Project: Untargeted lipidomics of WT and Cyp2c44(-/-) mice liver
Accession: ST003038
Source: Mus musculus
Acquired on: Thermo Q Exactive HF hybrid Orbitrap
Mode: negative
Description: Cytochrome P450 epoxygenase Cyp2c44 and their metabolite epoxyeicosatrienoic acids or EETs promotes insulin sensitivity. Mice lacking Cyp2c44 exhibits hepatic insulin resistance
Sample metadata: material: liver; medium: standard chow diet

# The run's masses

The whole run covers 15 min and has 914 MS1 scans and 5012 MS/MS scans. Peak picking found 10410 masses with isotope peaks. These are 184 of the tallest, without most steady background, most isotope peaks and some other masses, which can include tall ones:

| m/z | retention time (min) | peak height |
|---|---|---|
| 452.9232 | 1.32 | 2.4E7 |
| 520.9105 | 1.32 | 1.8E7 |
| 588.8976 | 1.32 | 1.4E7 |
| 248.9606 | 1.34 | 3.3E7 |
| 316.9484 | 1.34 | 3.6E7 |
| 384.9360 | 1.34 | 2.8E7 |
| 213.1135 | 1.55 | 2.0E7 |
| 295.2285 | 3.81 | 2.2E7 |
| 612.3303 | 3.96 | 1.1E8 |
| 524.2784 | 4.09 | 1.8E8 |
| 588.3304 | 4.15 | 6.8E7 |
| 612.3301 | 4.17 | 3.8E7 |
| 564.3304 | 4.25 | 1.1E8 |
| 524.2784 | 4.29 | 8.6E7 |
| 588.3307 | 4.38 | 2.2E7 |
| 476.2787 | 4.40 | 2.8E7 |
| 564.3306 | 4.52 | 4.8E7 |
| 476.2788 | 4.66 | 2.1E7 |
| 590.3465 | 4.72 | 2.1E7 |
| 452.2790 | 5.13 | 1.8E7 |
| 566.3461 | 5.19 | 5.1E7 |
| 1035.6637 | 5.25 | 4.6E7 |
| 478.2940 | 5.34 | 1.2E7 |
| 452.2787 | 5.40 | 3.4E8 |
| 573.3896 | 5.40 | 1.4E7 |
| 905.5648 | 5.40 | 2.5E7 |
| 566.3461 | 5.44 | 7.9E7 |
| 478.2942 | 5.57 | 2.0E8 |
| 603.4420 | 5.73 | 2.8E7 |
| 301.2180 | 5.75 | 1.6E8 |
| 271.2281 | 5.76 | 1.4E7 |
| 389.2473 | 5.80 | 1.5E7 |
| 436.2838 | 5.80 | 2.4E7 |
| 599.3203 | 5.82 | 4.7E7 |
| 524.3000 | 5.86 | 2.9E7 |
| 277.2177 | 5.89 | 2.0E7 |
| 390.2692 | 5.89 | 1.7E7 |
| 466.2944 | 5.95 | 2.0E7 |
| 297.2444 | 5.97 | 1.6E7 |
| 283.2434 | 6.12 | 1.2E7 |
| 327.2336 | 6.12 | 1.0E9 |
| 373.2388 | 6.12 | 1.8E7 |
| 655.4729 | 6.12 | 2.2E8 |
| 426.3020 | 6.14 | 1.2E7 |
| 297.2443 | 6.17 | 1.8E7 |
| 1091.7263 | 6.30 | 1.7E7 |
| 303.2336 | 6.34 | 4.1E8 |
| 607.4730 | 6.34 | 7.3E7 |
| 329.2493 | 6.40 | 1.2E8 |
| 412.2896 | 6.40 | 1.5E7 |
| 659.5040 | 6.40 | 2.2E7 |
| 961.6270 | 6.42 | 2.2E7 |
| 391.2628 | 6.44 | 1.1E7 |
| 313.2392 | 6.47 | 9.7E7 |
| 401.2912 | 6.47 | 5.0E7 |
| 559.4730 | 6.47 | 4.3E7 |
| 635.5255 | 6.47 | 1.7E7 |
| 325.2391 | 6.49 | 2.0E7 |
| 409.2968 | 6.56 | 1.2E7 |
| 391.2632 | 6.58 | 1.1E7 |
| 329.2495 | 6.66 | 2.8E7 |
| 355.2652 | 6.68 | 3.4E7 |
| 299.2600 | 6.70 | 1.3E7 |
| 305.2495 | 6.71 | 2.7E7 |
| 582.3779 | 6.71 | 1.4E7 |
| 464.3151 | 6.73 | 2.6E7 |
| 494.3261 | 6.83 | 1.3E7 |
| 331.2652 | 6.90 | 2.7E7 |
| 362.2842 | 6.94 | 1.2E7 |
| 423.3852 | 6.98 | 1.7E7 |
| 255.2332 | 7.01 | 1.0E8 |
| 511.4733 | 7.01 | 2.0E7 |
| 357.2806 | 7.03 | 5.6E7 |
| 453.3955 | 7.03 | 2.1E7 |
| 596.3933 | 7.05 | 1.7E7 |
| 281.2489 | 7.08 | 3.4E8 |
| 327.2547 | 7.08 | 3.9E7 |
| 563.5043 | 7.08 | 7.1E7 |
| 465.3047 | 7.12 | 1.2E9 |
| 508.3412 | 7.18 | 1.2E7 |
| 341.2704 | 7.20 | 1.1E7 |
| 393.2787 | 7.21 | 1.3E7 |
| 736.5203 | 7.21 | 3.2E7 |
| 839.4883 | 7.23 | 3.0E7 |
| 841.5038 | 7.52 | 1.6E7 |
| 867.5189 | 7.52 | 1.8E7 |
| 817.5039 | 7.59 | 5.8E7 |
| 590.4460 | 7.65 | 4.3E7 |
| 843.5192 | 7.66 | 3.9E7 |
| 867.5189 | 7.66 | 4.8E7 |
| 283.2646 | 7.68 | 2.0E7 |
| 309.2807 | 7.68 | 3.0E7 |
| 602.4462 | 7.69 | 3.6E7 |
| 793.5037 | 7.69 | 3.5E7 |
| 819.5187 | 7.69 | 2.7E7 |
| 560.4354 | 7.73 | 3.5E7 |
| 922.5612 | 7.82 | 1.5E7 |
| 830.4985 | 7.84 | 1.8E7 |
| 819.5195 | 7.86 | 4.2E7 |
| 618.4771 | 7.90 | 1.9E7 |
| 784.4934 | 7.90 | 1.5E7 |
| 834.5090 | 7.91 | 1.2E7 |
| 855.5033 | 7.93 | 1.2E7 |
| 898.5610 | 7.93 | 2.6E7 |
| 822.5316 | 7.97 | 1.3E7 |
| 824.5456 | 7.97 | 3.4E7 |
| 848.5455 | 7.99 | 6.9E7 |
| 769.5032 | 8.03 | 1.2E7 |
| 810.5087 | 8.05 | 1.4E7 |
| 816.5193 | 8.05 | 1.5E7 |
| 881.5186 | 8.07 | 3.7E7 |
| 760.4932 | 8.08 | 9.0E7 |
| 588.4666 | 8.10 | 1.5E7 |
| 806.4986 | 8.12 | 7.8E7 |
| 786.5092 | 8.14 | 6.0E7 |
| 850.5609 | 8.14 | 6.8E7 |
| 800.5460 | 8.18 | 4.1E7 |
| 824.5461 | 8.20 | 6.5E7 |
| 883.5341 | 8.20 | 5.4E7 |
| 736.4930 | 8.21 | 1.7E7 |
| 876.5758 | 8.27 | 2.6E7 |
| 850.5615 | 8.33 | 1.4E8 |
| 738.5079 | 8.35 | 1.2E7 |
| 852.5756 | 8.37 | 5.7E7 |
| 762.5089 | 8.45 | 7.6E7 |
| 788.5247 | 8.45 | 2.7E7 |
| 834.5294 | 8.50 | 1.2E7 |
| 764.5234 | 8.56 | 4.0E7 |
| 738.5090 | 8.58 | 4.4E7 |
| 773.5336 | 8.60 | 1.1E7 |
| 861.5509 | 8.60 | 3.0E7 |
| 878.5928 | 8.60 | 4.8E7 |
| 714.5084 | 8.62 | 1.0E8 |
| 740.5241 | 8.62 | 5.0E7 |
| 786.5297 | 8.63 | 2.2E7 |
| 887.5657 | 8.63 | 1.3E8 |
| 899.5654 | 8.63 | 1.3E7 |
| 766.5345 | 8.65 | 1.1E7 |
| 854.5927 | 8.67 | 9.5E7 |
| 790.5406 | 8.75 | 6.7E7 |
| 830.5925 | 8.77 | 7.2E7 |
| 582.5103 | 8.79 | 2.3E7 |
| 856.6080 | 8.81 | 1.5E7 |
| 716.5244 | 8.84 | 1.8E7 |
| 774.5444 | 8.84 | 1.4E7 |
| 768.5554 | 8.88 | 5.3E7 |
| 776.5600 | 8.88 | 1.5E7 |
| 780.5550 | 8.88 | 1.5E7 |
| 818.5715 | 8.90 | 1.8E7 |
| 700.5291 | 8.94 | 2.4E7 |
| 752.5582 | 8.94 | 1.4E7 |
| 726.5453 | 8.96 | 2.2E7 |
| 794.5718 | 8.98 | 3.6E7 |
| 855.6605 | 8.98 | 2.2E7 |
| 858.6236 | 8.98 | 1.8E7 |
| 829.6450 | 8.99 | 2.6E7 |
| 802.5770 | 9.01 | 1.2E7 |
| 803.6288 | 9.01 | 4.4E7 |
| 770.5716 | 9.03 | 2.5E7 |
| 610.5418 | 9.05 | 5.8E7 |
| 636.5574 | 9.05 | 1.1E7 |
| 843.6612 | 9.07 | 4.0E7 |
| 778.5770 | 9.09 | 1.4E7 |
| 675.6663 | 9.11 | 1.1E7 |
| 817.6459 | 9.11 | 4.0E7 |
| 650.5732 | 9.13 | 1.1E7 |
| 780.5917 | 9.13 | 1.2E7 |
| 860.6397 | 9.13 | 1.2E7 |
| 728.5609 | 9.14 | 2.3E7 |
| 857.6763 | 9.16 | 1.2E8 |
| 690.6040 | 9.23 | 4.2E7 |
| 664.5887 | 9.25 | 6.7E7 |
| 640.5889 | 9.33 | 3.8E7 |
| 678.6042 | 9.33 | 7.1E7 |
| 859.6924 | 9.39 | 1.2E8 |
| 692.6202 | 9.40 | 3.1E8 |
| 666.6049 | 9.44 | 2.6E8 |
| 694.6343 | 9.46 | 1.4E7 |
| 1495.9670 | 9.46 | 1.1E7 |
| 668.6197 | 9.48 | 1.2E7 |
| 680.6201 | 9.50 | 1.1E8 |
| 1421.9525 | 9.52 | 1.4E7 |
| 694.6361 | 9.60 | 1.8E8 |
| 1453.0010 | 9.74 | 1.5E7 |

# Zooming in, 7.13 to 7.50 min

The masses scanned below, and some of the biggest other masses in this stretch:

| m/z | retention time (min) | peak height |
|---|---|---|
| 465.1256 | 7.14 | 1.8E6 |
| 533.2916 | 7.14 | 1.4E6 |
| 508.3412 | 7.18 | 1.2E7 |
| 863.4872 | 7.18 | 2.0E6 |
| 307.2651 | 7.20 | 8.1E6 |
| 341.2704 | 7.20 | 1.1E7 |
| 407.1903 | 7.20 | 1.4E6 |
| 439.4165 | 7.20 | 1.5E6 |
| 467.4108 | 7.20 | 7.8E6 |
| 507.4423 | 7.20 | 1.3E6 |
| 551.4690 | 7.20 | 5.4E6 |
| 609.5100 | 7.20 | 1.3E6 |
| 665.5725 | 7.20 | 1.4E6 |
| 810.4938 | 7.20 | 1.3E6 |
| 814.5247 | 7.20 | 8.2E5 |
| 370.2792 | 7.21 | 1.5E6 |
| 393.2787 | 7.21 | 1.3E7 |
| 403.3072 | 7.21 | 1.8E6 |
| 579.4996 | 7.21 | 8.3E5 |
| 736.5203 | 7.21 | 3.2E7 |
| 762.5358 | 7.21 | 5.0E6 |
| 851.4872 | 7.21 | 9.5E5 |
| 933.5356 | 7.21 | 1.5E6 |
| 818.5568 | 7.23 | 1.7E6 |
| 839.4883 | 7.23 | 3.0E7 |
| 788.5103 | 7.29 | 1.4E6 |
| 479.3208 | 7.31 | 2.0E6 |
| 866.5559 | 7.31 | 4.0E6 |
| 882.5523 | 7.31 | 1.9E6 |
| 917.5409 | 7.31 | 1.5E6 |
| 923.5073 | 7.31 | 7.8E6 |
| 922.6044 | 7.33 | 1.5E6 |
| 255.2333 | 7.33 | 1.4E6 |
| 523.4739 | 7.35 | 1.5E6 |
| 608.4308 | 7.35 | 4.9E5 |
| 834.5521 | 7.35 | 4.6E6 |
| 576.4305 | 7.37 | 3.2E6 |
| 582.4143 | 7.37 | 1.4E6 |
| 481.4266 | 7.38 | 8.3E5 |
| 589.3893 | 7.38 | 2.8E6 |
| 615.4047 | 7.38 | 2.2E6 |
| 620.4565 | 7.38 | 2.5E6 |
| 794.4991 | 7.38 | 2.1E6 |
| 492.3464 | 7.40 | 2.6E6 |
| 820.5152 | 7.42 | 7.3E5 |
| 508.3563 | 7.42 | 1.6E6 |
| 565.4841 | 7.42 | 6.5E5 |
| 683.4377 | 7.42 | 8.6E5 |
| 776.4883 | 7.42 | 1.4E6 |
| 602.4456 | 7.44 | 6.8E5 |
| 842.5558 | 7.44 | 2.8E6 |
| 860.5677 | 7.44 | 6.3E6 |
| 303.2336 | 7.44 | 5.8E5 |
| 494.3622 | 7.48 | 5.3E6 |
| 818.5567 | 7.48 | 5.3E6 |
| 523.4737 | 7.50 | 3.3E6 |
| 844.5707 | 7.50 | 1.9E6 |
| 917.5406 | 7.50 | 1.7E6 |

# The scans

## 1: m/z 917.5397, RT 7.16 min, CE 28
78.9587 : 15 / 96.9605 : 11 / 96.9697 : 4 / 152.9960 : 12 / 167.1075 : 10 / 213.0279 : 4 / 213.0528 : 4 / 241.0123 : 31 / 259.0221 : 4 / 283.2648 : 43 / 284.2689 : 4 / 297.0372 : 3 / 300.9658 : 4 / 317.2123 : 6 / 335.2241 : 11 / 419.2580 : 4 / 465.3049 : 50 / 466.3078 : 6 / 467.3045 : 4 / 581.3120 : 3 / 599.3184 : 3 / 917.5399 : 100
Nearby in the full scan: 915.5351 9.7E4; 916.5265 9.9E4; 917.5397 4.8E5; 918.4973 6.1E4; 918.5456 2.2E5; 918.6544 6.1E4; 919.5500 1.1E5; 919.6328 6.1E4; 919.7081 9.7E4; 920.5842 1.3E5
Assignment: The ion is C47H82O15P-.
Assigned peaks:
78.9587: O3P-
96.9697: H2O4P-
152.9960: C3H6O5P-
167.1075: C10H15O2-
213.0528: C6H14O6P-
241.0123: C6H10O8P-
259.0221: C6H12O9P-
283.2648: C18H35O2-
297.0372: C9H14O9P-
317.2123: C20H29O3-
335.2241: C20H31O4-
581.3120: C27H50O11P-
599.3184: C27H52O12P-
917.5399: C47H82O15P- precursor

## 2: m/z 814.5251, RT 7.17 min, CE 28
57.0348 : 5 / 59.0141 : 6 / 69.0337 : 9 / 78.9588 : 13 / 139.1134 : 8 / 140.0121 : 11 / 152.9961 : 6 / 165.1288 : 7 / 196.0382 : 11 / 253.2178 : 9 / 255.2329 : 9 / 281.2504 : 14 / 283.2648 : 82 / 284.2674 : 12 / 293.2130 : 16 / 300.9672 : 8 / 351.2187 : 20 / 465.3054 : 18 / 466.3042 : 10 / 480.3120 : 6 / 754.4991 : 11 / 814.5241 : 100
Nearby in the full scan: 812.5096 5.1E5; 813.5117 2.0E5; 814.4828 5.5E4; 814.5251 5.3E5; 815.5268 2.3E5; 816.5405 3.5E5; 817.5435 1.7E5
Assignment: Ion C43H77NO11P-, likely [M-H]- of C43H78NO11P; structure open.
Assigned peaks:
57.0348: C3H5O-
59.0141: C2H3O2-
78.9588: O3P-
139.1134: C9H15O-
140.0121: C2H7NO4P-
152.9961: C3H6O5P-
165.1288: C11H17O-
196.0382: C5H11NO5P-
253.2178: C16H29O2-
255.2329: C16H31O2-
283.2648: C18H35O2-
293.2130: C18H29O3-
351.2187: C20H31O5-
480.3120: C23H47NO7P-
814.5241: C43H77NO11P- precursor

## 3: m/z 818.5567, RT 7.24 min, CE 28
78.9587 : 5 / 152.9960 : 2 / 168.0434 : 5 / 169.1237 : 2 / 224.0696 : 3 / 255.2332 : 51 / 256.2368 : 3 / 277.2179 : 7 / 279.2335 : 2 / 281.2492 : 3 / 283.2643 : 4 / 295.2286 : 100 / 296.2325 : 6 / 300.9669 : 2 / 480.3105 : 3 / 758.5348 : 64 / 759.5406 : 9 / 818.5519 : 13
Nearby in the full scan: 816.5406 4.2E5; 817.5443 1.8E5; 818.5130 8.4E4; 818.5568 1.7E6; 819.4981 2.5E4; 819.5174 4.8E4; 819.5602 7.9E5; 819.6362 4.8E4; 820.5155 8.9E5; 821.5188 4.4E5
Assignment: Tentatively the lipid PC 34:2;O (C42H80NO9P, [M+HCOO]-).
Assigned peaks:
78.9587: O3P-
168.0434: C4H11NO4P-
255.2332: C16H31O2-
277.2179: C18H29O2-
295.2286: C18H31O3-
758.5348: C41H77NO9P- loss of C2H4O2
818.5519: C43H81NO11P- precursor

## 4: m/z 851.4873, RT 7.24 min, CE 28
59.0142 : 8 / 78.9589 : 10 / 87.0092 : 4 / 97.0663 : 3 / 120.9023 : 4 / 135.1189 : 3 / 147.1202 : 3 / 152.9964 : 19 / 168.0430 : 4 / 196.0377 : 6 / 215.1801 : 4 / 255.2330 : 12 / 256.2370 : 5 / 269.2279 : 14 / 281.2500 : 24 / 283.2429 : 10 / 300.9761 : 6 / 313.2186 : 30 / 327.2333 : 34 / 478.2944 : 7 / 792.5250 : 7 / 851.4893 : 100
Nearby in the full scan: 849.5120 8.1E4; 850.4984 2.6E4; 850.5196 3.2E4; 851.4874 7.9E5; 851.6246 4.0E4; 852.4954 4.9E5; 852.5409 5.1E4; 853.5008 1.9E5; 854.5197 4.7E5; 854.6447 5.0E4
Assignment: [M-H]- of PG 21:6_22:6, C49H73O10P (rule-based lipid annotation).
Assigned peaks:
59.0142: C2H3O2-
78.9589: O3P-
87.0092: C3H3O3-
97.0663: C6H9O-
135.1189: C10H15-
152.9964: C3H6O5P-
168.0430: C8H8O4-•
196.0377: C9H8O5-•
215.1801: C16H23-
255.2330: C16H31O2-
269.2279: C20H29-
281.2500: C18H33O2-
283.2429: C21H31-
300.9761: C10H6O9P-
313.2186: C21H29O2-
327.2333: C22H31O2-
478.2944: C27H42O7-•
851.4893: C49H72O10P- precursor

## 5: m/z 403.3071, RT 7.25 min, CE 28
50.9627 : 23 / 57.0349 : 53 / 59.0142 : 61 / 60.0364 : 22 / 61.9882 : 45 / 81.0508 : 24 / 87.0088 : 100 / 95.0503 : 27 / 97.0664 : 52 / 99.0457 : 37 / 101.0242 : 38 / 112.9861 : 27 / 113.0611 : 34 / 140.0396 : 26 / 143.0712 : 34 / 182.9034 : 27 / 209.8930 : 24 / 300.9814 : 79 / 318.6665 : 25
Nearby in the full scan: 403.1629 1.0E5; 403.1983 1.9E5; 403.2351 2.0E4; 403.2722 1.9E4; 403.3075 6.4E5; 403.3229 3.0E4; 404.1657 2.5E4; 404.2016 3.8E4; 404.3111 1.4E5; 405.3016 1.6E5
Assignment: Ion formula probably C22H43O6-.
Assigned peaks:
57.0349: C3H5O-
59.0142: C2H3O2-
87.0088: C3H3O3-
95.0503: C6H7O-
97.0664: C6H9O-
99.0457: C5H7O2-
101.0242: C4H5O3-
113.0611: C6H9O2-
143.0712: C7H11O3-

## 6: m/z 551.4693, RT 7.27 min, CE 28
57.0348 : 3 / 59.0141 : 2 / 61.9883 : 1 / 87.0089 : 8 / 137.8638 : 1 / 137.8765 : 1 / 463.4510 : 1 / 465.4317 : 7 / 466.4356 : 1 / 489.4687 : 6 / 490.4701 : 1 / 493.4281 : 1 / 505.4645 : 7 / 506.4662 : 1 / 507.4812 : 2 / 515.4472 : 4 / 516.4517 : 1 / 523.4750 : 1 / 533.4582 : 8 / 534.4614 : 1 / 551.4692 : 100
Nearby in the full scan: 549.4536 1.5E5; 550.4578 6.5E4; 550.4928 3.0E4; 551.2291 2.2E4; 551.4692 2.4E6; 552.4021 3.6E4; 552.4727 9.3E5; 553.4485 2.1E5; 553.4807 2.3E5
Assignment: The ion is C34H63O5-.
Assigned peaks:
57.0348: C3H5O-
59.0141: C2H3O2-
87.0089: C3H3O3-
463.4510: C31H59O2- loss of C3H4O3
465.4317: C30H57O3- loss of C4H6O2
489.4687: C33H61O2- loss of CH2O3
493.4281: C31H57O4- loss of C3H6O
505.4645: C33H61O3- loss of CH2O2
507.4812: C33H63O3- loss of CO2
515.4472: C34H59O3- loss of 2 H2O
523.4750: C33H63O4- loss of CO
533.4582: C34H61O4- loss of H2O
551.4692: C34H63O5- precursor

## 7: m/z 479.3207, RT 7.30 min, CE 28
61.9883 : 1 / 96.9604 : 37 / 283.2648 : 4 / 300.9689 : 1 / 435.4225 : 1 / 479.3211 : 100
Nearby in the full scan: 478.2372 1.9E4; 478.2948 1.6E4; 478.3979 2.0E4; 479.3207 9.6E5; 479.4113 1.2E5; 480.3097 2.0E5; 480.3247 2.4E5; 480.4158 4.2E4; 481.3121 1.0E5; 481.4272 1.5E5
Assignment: Ion C28H47O4S-, likely [M-H]- of C28H48O4S; structure open. Likely class: Steroids and steroid derivatives.
Assigned peaks:
96.9604: HO4S-
283.2648: C18H35O2-
479.3211: C28H47O4S- precursor

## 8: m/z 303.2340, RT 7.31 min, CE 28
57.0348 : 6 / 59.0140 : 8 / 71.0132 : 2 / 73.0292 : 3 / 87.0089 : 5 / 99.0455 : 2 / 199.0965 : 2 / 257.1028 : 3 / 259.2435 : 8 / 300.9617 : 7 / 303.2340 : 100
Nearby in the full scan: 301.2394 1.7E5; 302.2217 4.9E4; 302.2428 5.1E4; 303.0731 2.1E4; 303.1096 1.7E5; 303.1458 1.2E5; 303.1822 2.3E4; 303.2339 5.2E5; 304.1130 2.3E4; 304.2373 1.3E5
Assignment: Tentatively the lipid FA 20:4 (C20H32O2, [M-H]-). A better scan would help confirm this.
Assigned peaks:
57.0348: C3H5O-
59.0140: C2H3O2-
71.0132: C3H3O2-
73.0292: C3H5O2-
99.0455: C5H7O2-
259.2435: C19H31- loss of CO2
303.2340: C20H31O2- precursor

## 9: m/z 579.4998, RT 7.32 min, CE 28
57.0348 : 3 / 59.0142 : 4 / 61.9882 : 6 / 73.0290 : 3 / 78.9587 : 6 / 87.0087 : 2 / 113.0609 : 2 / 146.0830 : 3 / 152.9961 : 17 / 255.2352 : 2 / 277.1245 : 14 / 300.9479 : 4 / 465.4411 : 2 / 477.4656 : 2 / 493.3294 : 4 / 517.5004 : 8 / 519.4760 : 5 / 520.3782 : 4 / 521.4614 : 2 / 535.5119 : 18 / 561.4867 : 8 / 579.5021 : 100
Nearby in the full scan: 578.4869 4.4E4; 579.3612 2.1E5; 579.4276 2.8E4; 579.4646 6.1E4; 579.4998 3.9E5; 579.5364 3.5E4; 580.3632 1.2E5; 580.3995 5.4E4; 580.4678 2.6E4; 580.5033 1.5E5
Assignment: Ion formula probably C36H67O5-. The call may need more than this one scan.

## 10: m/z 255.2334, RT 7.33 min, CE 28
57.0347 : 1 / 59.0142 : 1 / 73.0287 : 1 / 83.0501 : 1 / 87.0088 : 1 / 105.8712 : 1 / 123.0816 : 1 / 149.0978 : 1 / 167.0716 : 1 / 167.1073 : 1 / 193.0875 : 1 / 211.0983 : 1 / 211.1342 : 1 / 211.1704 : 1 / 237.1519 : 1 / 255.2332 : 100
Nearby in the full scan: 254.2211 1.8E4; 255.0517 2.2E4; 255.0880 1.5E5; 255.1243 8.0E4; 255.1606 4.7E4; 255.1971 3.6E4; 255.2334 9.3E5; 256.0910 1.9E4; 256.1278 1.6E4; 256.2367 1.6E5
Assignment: The ion is C16H31O2-. May be an in-source fragment.

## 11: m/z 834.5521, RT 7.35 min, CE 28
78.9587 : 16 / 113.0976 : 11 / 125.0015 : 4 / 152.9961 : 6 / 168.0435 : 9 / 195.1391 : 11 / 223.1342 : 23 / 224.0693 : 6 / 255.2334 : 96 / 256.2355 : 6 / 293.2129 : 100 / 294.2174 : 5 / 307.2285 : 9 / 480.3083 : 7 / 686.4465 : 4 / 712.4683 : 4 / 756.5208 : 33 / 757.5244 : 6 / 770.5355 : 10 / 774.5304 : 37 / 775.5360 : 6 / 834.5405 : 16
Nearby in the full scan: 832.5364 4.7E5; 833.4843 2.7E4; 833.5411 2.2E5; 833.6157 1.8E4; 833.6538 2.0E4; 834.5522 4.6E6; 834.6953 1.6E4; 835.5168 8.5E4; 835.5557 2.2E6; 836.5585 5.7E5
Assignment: Level 3: C42H80NO10P | [M+HCOO]- | PC 34:2;O2 or isomer. Only the total of carbons and double bonds is known.
Assigned peaks:
168.0435: C4H11NO4P-
195.1391: C12H19O2-
223.1342: C13H19O3-
255.2334: C16H31O2-
293.2129: C18H29O3-
307.2285: C19H31O3-
480.3083: C23H47NO7P-

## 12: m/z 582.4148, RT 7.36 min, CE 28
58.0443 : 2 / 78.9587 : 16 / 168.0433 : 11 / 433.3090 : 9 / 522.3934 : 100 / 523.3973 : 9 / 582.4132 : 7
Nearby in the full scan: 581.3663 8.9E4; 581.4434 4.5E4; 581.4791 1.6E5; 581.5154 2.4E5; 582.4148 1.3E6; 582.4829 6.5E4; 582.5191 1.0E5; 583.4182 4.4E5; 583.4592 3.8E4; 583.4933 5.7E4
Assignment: The ion is C29H61NO8P-.
Assigned peaks:
78.9587: O3P-
168.0433: C4H11NO4P-
433.3090: C23H46O5P-
522.3934: C27H57NO6P- loss of C2H4O2
582.4132: C29H61NO8P- precursor

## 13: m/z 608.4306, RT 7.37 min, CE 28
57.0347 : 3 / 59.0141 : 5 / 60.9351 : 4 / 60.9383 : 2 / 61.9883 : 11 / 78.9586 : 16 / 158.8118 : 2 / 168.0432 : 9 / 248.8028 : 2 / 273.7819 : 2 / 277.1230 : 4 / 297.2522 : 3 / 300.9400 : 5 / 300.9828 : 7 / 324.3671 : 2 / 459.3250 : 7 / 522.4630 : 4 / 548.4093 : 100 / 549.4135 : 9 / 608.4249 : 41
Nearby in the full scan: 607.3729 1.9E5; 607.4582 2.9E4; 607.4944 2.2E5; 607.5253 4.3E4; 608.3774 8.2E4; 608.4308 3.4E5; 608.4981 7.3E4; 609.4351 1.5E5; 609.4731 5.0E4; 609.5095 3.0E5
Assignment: The ion is C31H63NO8P-.
Assigned peaks:
59.0141: C2H3O2-
78.9586: O3P-
168.0432: C4H11NO4P-
459.3250: C25H48O5P-
548.4093: C29H59NO6P- loss of C2H4O2
608.4249: C31H63NO8P- precursor

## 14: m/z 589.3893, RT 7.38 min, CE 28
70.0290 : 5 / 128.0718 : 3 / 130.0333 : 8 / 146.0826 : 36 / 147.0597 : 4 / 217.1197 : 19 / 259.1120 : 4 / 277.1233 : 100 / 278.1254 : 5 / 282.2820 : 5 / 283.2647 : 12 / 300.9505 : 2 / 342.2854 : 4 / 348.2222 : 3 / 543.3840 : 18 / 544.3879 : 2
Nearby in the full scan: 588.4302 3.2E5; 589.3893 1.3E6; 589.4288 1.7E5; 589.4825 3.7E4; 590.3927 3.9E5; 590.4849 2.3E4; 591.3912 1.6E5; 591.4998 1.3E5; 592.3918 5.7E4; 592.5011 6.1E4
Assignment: The ion is C30H57N2O7S-.
Assigned peaks:
70.0290: C3H4NO-
130.0333: C5H8NOS-
146.0826: C6H12NO3-
147.0597: C5H11N2OS-
217.1197: C9H17N2O4-
283.2647: C18H35O2-
342.2854: C20H40NOS-
543.3840: C29H55N2O5S- loss of CH2O2

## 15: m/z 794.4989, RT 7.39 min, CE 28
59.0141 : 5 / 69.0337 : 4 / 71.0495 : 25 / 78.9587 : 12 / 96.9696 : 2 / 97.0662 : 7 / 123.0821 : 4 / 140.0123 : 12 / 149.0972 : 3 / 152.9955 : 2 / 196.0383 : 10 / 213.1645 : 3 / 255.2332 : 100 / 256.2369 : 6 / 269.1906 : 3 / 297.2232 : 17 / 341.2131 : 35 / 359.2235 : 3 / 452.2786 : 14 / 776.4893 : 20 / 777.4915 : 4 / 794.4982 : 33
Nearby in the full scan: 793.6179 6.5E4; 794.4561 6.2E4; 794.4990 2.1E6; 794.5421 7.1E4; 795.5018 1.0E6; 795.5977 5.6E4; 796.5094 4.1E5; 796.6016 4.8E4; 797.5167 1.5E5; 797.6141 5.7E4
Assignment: Ion C43H73NO10P-, likely [M-H]- of C43H74NO10P; structure open. Likely class: Glycerophospholipids.
Assigned peaks:
59.0141: C2H3O2-
71.0495: C4H7O-
78.9587: O3P-
97.0662: C6H9O-
140.0123: C2H7NO4P-
196.0383: C5H11NO5P-
255.2332: C16H31O2-
297.2232: C21H29O-
341.2131: C22H29O3-
452.2786: C21H43NO7P-
776.4893: C43H71NO9P- loss of H2O
794.4982: C43H73NO10P- precursor

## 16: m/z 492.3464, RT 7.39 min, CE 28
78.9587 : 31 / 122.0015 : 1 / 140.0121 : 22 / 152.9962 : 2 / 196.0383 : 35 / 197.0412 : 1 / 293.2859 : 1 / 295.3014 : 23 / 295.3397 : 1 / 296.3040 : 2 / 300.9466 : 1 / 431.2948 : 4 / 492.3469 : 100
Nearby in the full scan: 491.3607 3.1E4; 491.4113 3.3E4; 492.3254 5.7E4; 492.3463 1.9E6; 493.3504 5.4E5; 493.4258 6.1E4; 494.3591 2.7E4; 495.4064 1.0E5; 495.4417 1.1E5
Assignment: The ion is C25H51NO6P-.
Assigned peaks:
78.9587: O3P-
140.0121: C2H7NO4P-
152.9962: C3H6O5P-
196.0383: C5H11NO5P-
295.3014: C20H39O-
431.2948: C23H44O5P- loss of C2H7NO
492.3469: C25H51NO6P- precursor

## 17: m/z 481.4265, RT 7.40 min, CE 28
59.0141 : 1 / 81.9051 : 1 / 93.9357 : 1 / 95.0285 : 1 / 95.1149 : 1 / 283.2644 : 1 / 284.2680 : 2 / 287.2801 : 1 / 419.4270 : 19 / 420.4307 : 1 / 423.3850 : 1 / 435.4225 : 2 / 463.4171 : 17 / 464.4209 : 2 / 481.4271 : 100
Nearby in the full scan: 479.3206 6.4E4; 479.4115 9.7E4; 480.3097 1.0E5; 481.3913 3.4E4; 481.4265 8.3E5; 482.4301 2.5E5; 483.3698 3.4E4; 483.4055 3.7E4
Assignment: The ion is C30H57O4-. Likely class: Fatty Acyls.
Assigned peaks:
59.0141: C2H3O2-
283.2644: C18H35O2-
419.4270: C29H55O- loss of CH2O3
423.3850: C27H51O3- loss of C3H6O
435.4225: C29H55O2- loss of CH2O2
463.4171: C30H55O3- loss of H2O
481.4271: C30H57O4- precursor

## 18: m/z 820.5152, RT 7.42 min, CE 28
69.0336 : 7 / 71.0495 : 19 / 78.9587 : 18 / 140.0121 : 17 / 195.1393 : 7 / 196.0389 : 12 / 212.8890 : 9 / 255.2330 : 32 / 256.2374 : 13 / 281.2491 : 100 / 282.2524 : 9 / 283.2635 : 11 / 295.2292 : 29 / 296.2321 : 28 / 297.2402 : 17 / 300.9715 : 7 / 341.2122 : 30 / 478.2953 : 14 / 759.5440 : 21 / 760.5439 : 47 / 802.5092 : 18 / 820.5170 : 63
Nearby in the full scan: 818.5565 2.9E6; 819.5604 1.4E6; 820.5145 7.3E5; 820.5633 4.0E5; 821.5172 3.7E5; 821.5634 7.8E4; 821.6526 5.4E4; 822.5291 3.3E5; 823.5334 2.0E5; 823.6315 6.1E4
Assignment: Tentatively the lipid PE 38:4;O2 (C43H78NO10P, [M+Na-2H]-). Another ion of the same compound would help confirm this.
Assigned peaks:
71.0495: C4H7O-
78.9587: O3P-
195.1393: C12H19O2-
255.2330: C16H31O2-
281.2491: C18H33O2-
283.2635: C18H35O2-
295.2292: C18H31O3-
341.2122: C22H29O3-
820.5170: C43H76NNaO10P- precursor

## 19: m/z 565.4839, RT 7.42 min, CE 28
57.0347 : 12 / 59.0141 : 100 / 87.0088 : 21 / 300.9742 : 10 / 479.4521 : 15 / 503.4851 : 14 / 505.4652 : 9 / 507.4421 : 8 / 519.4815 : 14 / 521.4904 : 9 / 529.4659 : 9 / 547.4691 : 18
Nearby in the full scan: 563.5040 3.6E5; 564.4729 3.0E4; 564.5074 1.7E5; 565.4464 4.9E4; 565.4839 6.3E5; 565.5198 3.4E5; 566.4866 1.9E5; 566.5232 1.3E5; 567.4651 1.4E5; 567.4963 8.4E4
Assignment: Ion C35H65O5-, likely [M-H]- of C35H66O5; structure open.
Possible structures for C35H66O5 [M-H]- (probability):
CCCCCCCCCCCCCCC(O)CCCCCCCC(O)CCCCCC1CC(CC(C)=O)C(=O)O1, p=0.24
CCCCCCCCC=CCCCCCC(CC(=O)C(=O)C(O)CO)C(O)CCCCCCCCCCCCC, p=0.05
longanin, CCCCCCCCCCCCCCC(O)CCCCCCCC(O)CCCCCC(O)CC1=CC(C)OC1=O, p=0.03
other, p=0.68
Assigned peaks:
57.0347: C3H5O-
59.0141: C2H3O2-
87.0088: C3H3O3-
503.4851: C34H63O2- loss of CH2O3
505.4652: C33H61O3- loss of C2H4O2
507.4421: C32H59O4- loss of C3H6O

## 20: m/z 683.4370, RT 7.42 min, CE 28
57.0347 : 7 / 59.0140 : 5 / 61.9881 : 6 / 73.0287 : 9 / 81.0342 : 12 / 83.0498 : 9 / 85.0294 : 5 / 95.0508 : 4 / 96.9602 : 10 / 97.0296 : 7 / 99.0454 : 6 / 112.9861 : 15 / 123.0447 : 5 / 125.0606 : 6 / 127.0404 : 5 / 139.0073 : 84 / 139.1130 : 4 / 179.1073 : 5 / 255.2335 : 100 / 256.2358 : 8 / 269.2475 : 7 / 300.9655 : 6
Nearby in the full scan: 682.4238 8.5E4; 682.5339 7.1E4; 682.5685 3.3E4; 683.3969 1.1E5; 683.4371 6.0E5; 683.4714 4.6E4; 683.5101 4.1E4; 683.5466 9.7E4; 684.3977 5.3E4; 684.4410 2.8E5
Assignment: By mass alone: 99.0454 C5H7O2-, 97.0296 C5H5O2-, 59.0140 C2H3O2-, 57.0347 C3H5O-.

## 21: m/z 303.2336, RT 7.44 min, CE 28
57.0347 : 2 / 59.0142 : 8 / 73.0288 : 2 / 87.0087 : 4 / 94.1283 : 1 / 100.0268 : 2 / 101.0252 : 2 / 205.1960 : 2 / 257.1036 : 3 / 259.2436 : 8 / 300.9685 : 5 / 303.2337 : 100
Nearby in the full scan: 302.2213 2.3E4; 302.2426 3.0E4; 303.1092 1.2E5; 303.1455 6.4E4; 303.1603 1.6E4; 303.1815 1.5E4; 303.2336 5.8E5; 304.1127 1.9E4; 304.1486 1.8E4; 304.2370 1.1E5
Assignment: Ion formula probably C20H31O2-. A better scan would help confirm this.
Assigned peaks:
57.0347: C3H5O-
59.0142: C2H3O2-
73.0288: C3H5O2-
205.1960: C15H25- loss of C5H6O2
259.2436: C19H31- loss of CO2
303.2337: C20H31O2- precursor

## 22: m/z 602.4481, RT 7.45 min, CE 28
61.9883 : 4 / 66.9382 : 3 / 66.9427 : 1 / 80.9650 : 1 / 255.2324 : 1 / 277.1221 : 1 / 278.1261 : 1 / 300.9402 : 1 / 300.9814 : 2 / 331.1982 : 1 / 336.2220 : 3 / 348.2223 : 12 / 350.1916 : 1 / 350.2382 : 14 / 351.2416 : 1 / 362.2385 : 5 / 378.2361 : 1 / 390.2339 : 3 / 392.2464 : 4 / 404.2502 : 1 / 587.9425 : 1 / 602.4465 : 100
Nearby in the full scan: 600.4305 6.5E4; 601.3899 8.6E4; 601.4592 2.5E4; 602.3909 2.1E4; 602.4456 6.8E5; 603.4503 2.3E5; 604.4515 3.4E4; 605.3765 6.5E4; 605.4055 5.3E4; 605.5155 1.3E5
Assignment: Ion formula probably C33H64NO6S-.
Assigned peaks:
80.9650: HO3S-
255.2324: C16H31O2-
336.2220: C16H34NO4S-
348.2223: C17H34NO4S-
350.2382: C17H36NO4S-
362.2385: C18H36NO4S-
390.2339: C19H36NO5S-
392.2464: C19H38NO5S-
602.4465: C33H64NO6S- precursor

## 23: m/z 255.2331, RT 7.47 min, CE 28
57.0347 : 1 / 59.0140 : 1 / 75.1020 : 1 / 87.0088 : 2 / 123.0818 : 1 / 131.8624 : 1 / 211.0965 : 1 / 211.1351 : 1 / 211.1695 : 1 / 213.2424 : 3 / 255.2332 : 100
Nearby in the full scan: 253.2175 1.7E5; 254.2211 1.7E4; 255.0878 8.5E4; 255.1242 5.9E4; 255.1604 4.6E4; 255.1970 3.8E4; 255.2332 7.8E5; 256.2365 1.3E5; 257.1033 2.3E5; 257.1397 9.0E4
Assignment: Ion formula probably C16H31O2-. May be an in-source fragment.

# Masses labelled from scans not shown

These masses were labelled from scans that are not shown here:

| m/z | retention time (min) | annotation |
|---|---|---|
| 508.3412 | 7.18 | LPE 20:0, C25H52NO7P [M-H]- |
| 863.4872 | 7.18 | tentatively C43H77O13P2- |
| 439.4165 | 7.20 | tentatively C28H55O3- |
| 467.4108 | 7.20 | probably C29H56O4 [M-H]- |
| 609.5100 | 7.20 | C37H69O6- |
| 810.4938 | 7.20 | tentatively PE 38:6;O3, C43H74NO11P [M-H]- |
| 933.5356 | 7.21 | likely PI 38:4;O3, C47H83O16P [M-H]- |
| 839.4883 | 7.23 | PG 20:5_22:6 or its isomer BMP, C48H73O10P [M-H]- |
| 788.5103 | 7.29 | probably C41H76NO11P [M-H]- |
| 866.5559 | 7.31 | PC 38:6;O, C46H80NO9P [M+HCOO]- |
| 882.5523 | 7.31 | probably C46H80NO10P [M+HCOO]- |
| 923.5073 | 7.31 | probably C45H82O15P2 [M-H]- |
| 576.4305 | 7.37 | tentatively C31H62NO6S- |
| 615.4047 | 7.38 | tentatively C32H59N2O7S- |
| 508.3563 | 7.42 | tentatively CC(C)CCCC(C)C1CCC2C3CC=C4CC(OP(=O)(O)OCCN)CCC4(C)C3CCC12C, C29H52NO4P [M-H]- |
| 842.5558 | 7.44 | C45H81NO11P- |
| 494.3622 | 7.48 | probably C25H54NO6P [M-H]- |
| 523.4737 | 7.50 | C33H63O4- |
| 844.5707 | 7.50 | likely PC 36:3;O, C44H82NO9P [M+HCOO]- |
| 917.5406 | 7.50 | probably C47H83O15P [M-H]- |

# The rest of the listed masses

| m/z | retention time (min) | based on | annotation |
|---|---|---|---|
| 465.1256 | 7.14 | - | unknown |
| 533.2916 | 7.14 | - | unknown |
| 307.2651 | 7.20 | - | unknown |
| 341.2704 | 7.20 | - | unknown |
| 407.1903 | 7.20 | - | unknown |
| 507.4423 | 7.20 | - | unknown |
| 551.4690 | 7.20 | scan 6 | C34H63O5- |
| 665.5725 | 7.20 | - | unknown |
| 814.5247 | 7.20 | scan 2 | probably C43H78NO11P [M-H]- |
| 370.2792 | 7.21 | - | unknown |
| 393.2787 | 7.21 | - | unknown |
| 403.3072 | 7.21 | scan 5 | tentatively C22H43O6- |
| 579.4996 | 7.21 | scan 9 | tentatively C36H67O5- |
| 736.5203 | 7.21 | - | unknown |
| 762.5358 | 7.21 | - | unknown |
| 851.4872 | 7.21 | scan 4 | PG 21:6_22:6 or its isomer BMP, C49H73O10P [M-H]- |
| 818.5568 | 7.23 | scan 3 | tentatively PC 34:2;O, C42H80NO9P [M+HCOO]- |
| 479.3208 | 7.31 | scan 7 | probably C28H48O4S [M-H]- |
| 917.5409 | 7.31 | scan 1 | C47H82O15P- |
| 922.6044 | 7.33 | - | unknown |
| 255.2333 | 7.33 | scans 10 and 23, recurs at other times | probably C16H31O2- (perhaps background, or a peak's tail) |
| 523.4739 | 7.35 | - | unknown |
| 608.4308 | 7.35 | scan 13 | C31H63NO8P- |
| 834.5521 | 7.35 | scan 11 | tentatively PC 34:2;O2 or an isomer, C42H80NO10P [M+HCOO]- |
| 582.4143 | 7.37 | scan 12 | C29H61NO8P- |
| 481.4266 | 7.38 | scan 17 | C30H57O4- |
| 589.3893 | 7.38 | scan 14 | C30H57N2O7S- |
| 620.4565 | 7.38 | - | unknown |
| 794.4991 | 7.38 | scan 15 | probably C43H74NO10P [M-H]- |
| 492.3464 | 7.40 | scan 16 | C25H51NO6P- |
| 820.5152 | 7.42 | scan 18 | tentatively PE 38:4;O2, C43H78NO10P [M+Na-2H]- |
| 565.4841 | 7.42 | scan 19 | probably C35H66O5 [M-H]- |
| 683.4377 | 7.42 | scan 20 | unknown |
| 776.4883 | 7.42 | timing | probably [M-H-H2O]- of the molecule that gives 794.4991 (C43H74NO10P) |
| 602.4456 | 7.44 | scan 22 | tentatively C33H64NO6S- |
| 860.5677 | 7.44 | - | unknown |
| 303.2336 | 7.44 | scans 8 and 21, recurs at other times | tentatively FA 20:4, C20H32O2 [M-H]- (perhaps background, or a peak's tail) |
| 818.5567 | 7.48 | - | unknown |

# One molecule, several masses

- At 7.38 min, 2 masses probably come from one molecule, C43H74NO10P: 794.4991 [M-H]- and 776.4883 [M-H-H2O]-.